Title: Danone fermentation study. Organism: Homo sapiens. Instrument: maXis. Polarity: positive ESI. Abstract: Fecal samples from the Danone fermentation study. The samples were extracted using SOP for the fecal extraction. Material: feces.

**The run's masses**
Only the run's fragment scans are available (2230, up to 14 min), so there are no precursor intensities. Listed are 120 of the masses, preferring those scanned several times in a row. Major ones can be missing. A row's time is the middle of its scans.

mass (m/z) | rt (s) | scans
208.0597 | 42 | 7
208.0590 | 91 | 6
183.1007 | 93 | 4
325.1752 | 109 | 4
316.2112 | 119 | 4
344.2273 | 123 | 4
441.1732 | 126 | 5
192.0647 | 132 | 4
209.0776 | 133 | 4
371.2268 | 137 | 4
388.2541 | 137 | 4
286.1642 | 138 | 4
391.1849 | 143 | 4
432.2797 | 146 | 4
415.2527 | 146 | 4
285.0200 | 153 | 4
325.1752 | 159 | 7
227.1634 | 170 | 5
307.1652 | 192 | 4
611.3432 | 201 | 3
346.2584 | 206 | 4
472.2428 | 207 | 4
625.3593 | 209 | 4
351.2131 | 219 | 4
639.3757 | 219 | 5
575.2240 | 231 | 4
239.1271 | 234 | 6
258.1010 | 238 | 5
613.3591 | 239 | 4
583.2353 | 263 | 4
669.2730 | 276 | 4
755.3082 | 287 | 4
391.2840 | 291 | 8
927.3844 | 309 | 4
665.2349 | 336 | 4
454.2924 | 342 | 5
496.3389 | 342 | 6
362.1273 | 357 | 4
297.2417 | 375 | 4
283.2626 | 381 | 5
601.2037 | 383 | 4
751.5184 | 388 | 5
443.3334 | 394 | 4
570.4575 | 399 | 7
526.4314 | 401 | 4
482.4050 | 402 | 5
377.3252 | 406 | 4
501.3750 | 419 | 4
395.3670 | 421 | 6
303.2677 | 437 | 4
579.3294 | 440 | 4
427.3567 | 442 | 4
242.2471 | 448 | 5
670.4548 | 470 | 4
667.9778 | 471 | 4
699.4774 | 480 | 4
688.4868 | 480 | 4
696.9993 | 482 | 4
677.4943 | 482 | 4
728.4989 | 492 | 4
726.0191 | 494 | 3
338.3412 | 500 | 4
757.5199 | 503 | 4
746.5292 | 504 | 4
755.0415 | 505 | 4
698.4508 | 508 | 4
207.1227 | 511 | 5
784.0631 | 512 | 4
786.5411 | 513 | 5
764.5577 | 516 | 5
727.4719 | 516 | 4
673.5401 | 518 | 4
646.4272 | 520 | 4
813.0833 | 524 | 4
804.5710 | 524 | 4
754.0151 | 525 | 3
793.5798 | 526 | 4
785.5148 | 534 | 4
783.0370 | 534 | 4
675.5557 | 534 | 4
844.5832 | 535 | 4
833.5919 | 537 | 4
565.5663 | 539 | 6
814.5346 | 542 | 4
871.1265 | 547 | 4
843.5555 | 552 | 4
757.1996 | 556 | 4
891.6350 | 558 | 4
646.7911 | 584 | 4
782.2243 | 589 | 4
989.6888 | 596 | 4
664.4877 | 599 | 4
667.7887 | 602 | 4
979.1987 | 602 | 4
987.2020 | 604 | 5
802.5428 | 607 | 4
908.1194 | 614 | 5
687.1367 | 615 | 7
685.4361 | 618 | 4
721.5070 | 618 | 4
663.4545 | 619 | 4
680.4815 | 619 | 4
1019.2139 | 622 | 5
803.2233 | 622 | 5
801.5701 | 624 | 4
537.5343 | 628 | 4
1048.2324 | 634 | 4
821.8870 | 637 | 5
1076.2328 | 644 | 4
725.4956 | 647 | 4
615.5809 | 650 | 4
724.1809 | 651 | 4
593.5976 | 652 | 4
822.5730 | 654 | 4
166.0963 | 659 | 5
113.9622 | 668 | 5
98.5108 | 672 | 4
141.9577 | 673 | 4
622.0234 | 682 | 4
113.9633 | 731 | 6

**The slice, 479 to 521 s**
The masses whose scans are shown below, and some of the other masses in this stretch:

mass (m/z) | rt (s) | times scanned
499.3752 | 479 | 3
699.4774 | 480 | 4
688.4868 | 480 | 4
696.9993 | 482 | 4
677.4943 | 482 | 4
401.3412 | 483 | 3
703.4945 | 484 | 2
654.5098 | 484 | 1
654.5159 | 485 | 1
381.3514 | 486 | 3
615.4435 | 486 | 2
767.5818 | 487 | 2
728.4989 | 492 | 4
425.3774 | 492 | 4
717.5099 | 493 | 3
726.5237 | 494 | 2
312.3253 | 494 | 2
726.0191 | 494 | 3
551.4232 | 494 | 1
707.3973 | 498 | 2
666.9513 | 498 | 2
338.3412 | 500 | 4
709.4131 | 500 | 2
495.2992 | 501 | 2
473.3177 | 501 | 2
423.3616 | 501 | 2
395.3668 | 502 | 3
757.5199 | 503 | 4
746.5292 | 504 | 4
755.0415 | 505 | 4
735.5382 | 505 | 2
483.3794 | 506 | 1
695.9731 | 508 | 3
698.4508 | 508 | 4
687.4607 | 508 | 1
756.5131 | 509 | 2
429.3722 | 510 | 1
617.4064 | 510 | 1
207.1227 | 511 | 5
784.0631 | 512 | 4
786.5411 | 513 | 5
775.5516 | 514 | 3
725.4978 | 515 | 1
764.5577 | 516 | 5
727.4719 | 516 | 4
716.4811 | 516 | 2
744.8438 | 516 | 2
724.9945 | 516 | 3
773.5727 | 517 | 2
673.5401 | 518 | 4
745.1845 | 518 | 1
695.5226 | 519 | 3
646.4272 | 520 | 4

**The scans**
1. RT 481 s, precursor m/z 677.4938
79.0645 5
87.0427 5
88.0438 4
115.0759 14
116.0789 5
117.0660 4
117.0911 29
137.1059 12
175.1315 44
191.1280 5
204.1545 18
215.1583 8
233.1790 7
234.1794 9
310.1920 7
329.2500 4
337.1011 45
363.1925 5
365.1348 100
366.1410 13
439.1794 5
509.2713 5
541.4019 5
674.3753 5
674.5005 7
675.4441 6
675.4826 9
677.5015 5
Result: Tentative composition C40H69O8+. A better scan would help confirm this.

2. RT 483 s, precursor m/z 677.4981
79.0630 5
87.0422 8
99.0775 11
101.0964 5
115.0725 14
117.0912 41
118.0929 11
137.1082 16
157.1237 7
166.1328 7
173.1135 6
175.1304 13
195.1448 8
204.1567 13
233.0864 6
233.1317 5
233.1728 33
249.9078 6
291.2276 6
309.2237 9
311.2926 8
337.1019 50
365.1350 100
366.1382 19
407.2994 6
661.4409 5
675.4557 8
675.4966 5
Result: Assigned product ions: 233.1728 C12H25O4+, 175.1304 C9H19O3+, 117.0912 C6H13O2+. Tentative composition C40H69O8+.

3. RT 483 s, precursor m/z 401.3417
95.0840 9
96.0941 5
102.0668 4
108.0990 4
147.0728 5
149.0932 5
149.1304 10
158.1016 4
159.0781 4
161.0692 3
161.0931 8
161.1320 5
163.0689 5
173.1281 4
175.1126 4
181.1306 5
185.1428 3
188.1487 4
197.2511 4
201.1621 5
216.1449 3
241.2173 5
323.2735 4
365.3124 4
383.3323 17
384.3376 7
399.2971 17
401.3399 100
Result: Assigned product ions: 149.1304 C11H17+, 95.0840 C7H11+. Ion formula C27H45O2+; adduct and structure open.

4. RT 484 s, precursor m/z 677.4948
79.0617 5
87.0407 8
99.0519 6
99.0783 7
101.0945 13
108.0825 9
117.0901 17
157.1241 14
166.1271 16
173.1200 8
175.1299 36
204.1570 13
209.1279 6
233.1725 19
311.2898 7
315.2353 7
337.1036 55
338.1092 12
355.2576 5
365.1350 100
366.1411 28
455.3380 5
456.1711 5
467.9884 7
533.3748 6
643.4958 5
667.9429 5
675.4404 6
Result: Tentative composition C40H69O8+. A better scan would help confirm this.

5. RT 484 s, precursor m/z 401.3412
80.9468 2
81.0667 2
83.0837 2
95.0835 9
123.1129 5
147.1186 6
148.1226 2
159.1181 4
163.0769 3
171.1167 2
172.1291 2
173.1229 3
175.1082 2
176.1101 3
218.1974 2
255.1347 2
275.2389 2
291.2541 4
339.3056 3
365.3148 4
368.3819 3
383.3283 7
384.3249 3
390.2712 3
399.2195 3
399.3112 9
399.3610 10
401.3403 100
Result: Mass differences fit H2O to 383.3283. Peaks explained: 383.3283 C27H43O+, 171.1167 C13H15+. Tentative composition C27H45O2+.

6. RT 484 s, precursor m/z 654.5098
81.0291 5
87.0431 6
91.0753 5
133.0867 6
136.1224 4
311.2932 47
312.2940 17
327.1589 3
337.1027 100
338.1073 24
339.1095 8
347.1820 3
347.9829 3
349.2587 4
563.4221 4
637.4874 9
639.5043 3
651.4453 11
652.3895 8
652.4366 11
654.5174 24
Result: Fragments with one fitting formula: 91.0753 C4H11O2+, 87.0431 C4H7O2+. Formula: undetermined. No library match.

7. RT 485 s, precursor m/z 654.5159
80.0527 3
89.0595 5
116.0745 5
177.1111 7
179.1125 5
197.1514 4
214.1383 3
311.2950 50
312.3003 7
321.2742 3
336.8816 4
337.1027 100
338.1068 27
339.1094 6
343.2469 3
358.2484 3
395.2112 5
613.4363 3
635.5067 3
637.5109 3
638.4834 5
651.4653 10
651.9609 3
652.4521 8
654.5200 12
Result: Tentative composition C34H72NO10+.

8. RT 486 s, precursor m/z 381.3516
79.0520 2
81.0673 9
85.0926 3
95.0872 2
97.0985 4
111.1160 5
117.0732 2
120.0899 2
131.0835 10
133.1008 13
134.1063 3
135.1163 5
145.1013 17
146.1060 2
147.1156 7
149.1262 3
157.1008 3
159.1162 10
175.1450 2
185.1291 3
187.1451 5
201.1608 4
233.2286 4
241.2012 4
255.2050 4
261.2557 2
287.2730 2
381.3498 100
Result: Tentative composition C28H45+.
Possible structures for C28H44 [M+H]+ (probability):
- C=C(CCC(C)C1CCC2C3CC=C4C=CCCC4(C)C3CCC12C)C(C)C 0.21
- CC(C)C(C)CCC(C)C1CCC2C3C=CC4=CC=CCC4(C)C3CCC12C 0.07
- other 0.72

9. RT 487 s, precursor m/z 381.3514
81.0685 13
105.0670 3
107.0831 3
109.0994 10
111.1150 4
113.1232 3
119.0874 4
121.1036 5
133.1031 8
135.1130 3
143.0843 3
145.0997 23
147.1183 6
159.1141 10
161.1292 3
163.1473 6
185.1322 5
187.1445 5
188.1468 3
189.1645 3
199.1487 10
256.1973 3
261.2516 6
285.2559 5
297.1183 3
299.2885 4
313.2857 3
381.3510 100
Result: Mass differences fit C5H8 to 313.2857. Tentative composition C28H45+. A better scan would help confirm this.

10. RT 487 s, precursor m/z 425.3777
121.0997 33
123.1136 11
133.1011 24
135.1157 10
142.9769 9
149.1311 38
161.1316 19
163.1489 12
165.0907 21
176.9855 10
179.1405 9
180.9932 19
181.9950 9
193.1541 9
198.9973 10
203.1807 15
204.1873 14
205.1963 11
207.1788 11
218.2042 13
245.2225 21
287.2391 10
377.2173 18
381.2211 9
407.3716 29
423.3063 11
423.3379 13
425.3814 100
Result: Fragments with one fitting formula: 161.1316 C12H17+, 149.1311 C11H17+, 135.1157 C10H15+, 133.1011 C10H13+. Formula: undetermined. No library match.

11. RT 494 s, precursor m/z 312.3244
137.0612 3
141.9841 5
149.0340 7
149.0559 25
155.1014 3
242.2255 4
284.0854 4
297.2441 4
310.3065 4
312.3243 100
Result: Tentative composition C20H42NO+. A better scan would help confirm this.

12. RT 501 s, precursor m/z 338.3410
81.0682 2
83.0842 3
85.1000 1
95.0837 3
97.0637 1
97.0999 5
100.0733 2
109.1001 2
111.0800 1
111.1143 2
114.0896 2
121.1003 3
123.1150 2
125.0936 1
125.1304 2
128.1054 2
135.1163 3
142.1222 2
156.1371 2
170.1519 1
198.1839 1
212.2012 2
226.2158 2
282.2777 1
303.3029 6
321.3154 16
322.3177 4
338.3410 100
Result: The precursor loses H3N (ammonia) to 321.3154. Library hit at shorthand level: FA 22:1 amide | C22H43NO | [M+H]+. The chain is known only by its carbons and double bonds.

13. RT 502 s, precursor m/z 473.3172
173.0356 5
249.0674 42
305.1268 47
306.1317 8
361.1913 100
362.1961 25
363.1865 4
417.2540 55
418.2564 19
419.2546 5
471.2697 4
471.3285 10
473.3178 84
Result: Assigned product ions: 417.2540 C25H38O3P+, 361.1913 C21H30O3P+, 305.1268 C17H22O3P+, 173.0356 C7H10O3P+. C29H46O3P+; most likely C29H45O3P as [M+H]+. No structure assigned. Class: Benzene and substituted derivatives.
Possible structures for C29H45O3P [M+H]+ (probability):
- CC(C)(C)c1ccc(OP(C)(=O)Oc2ccc(C(C)(C)C)cc2C(C)(C)C)c(C(C)(C)C)c1 0.25
- bis(2,4-ditert-butylphenyl) methyl phosphite, COP(Oc1ccc(C(C)(C)C)cc1C(C)(C)C)Oc1ccc(C(C)(C)C)cc1C(C)(C)C 0.14
- Cc1cc(C(C)(C)C)c(OP(O)Oc2ccc(C(C)(C)C)cc2C(C)(C)C)c(C(C)(C)C)c1 0.11
- other 0.50

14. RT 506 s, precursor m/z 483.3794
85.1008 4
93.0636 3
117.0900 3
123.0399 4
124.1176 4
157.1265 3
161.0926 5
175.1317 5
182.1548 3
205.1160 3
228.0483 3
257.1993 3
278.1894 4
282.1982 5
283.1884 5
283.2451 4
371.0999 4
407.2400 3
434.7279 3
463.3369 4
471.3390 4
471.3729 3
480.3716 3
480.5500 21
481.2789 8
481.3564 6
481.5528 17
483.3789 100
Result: Assigned product ions: 175.1317 C9H19O3+, 161.0926 C9H14NaO+. Tentative composition C30H52NaO3+.

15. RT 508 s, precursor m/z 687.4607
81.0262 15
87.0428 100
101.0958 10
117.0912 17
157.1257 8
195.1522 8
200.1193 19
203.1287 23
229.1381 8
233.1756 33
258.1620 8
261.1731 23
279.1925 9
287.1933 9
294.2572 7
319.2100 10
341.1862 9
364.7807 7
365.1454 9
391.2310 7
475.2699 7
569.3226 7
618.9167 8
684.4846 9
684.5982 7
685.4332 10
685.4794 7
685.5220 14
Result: Fragments with one fitting formula: 117.0912 C6H13O2+, 87.0428 C4H7O2+. Formula: undetermined. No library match.

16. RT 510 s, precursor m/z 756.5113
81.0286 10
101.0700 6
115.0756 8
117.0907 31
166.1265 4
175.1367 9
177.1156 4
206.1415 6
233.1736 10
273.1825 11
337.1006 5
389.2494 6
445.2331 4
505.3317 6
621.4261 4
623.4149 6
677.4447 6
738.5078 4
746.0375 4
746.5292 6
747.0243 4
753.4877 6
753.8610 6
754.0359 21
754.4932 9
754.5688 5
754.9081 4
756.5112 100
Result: Tentative composition C41H75NO9P+. A better scan would help confirm this.

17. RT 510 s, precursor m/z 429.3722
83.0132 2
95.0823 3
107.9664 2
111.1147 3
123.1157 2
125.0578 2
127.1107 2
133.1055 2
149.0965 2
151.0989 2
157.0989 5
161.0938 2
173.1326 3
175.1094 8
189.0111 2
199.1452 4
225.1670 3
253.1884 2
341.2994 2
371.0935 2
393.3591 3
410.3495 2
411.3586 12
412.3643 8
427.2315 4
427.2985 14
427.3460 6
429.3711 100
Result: Mass differences fit H2O to 411.3586. Fragment formulas: 411.3586 C29H47O+, 175.1094 C12H15O+, 157.0989 C12H13+. Ion formula C29H49O2+; adduct and structure open.

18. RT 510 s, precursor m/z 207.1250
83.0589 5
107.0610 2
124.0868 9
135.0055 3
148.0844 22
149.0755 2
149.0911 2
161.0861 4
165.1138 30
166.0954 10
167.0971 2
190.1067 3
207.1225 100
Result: Mass differences fit C2H2O to 165.1138. Ion formula C10H15N4O+; adduct and structure open. A better scan would help confirm this.

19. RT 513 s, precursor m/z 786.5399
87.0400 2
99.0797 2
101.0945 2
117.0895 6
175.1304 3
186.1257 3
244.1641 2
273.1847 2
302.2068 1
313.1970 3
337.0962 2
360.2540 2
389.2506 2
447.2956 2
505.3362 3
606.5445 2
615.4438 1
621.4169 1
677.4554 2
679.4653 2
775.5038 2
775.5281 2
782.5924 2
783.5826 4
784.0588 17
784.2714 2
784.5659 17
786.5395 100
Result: Tentative composition C46H77NO7P+. A better scan would help confirm this.

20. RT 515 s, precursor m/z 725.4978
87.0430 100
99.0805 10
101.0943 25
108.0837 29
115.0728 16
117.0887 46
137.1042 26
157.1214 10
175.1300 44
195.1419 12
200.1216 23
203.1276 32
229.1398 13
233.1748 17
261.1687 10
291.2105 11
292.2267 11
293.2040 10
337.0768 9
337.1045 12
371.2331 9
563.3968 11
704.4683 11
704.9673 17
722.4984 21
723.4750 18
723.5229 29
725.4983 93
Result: Fragments with one fitting formula: 99.0805 C6H11O+, 87.0430 C4H7O2+. Formula: undetermined. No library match.

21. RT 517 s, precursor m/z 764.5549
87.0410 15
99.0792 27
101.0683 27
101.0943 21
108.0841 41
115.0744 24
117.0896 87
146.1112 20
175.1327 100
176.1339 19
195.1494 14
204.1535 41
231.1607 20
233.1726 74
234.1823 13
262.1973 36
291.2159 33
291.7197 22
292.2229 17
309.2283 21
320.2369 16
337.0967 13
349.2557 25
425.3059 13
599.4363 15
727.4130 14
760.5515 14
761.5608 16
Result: Tentatively the lipid PC 36:4 (C44H80NO8P, [M+H-H2O]+). A better scan would help confirm this.

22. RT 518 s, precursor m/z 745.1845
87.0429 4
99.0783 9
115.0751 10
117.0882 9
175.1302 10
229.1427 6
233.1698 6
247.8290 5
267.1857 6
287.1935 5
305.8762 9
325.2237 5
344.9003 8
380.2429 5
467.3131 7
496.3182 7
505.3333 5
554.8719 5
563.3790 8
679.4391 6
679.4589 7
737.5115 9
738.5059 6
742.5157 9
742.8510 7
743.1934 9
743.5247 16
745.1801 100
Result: Fragments with one fitting formula: 115.0751 C6H11O2+, 87.0429 C4H7O2+. Formula: undetermined. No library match.

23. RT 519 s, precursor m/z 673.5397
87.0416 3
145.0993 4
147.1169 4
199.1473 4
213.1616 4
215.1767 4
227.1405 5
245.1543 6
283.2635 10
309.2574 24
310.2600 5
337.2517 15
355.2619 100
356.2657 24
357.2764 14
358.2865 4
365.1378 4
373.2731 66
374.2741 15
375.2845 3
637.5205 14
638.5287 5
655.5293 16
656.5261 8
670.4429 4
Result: Fragment formulas: 373.2731 C24H37O3+, 355.2619 C24H35O2+. C42H73O6+; most likely C42H72O6 as [M+H]+. No structure assigned. Class: Steroids and steroid derivatives.

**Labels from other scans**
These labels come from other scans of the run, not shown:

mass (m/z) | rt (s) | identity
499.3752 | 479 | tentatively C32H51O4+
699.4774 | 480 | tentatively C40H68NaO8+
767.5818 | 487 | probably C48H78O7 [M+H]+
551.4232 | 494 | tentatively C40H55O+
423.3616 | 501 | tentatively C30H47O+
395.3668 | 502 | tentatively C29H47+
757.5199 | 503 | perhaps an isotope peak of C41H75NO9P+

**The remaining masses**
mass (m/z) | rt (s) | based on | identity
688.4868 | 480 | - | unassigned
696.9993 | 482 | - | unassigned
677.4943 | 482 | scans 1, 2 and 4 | tentatively C40H69O8+
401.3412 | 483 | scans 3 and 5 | probably C27H45O2+
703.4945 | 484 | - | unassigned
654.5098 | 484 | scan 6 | unassigned
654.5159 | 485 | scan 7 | tentatively C34H72NO10+
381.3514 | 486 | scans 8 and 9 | tentatively C28H45+
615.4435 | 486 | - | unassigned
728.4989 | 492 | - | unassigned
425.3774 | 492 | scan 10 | unassigned
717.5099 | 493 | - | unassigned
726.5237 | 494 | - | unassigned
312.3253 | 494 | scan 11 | tentatively C20H42NO+
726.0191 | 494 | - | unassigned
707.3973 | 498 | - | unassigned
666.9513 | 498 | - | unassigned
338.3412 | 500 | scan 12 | putatively FA 22:1 amide, C22H43NO [M+H]+, usually a lab contaminant
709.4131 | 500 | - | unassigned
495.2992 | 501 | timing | probably [M+Na]+ of the molecule that gives 473.3177 (C29H45O3P)
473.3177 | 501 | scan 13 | probably C29H45O3P [M+H]+
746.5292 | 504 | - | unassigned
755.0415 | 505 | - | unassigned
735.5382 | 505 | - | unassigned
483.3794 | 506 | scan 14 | tentatively C30H52NaO3+
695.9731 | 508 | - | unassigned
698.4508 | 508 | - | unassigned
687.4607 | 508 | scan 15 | unassigned
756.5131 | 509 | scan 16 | tentatively C41H75NO9P+
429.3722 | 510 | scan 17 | probably C29H49O2+
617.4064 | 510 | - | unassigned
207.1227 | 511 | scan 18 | probably C10H15N4O+
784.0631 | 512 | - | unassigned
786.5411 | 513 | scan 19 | tentatively C46H77NO7P+
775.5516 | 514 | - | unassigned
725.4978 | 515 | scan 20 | unassigned
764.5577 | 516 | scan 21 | tentatively PC 36:4, C44H80NO8P [M+H-H2O]+
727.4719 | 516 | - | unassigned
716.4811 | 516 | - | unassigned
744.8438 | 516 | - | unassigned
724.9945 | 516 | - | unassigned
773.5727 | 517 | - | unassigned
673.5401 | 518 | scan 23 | probably C42H72O6 [M+H]+
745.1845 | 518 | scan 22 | unassigned
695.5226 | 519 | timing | probably [M+Na]+ of the molecule that gives 673.5401 (C42H72O6)
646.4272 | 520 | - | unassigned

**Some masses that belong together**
- At 501 s, 2 masses probably come from one molecule, C29H45O3P: 473.3177 [M+H]+ and 495.2992 [M+Na]+.
- At 518 s, 2 masses probably come from one molecule, C42H72O6: 673.5401 [M+H]+ and 695.5226 [M+Na]+.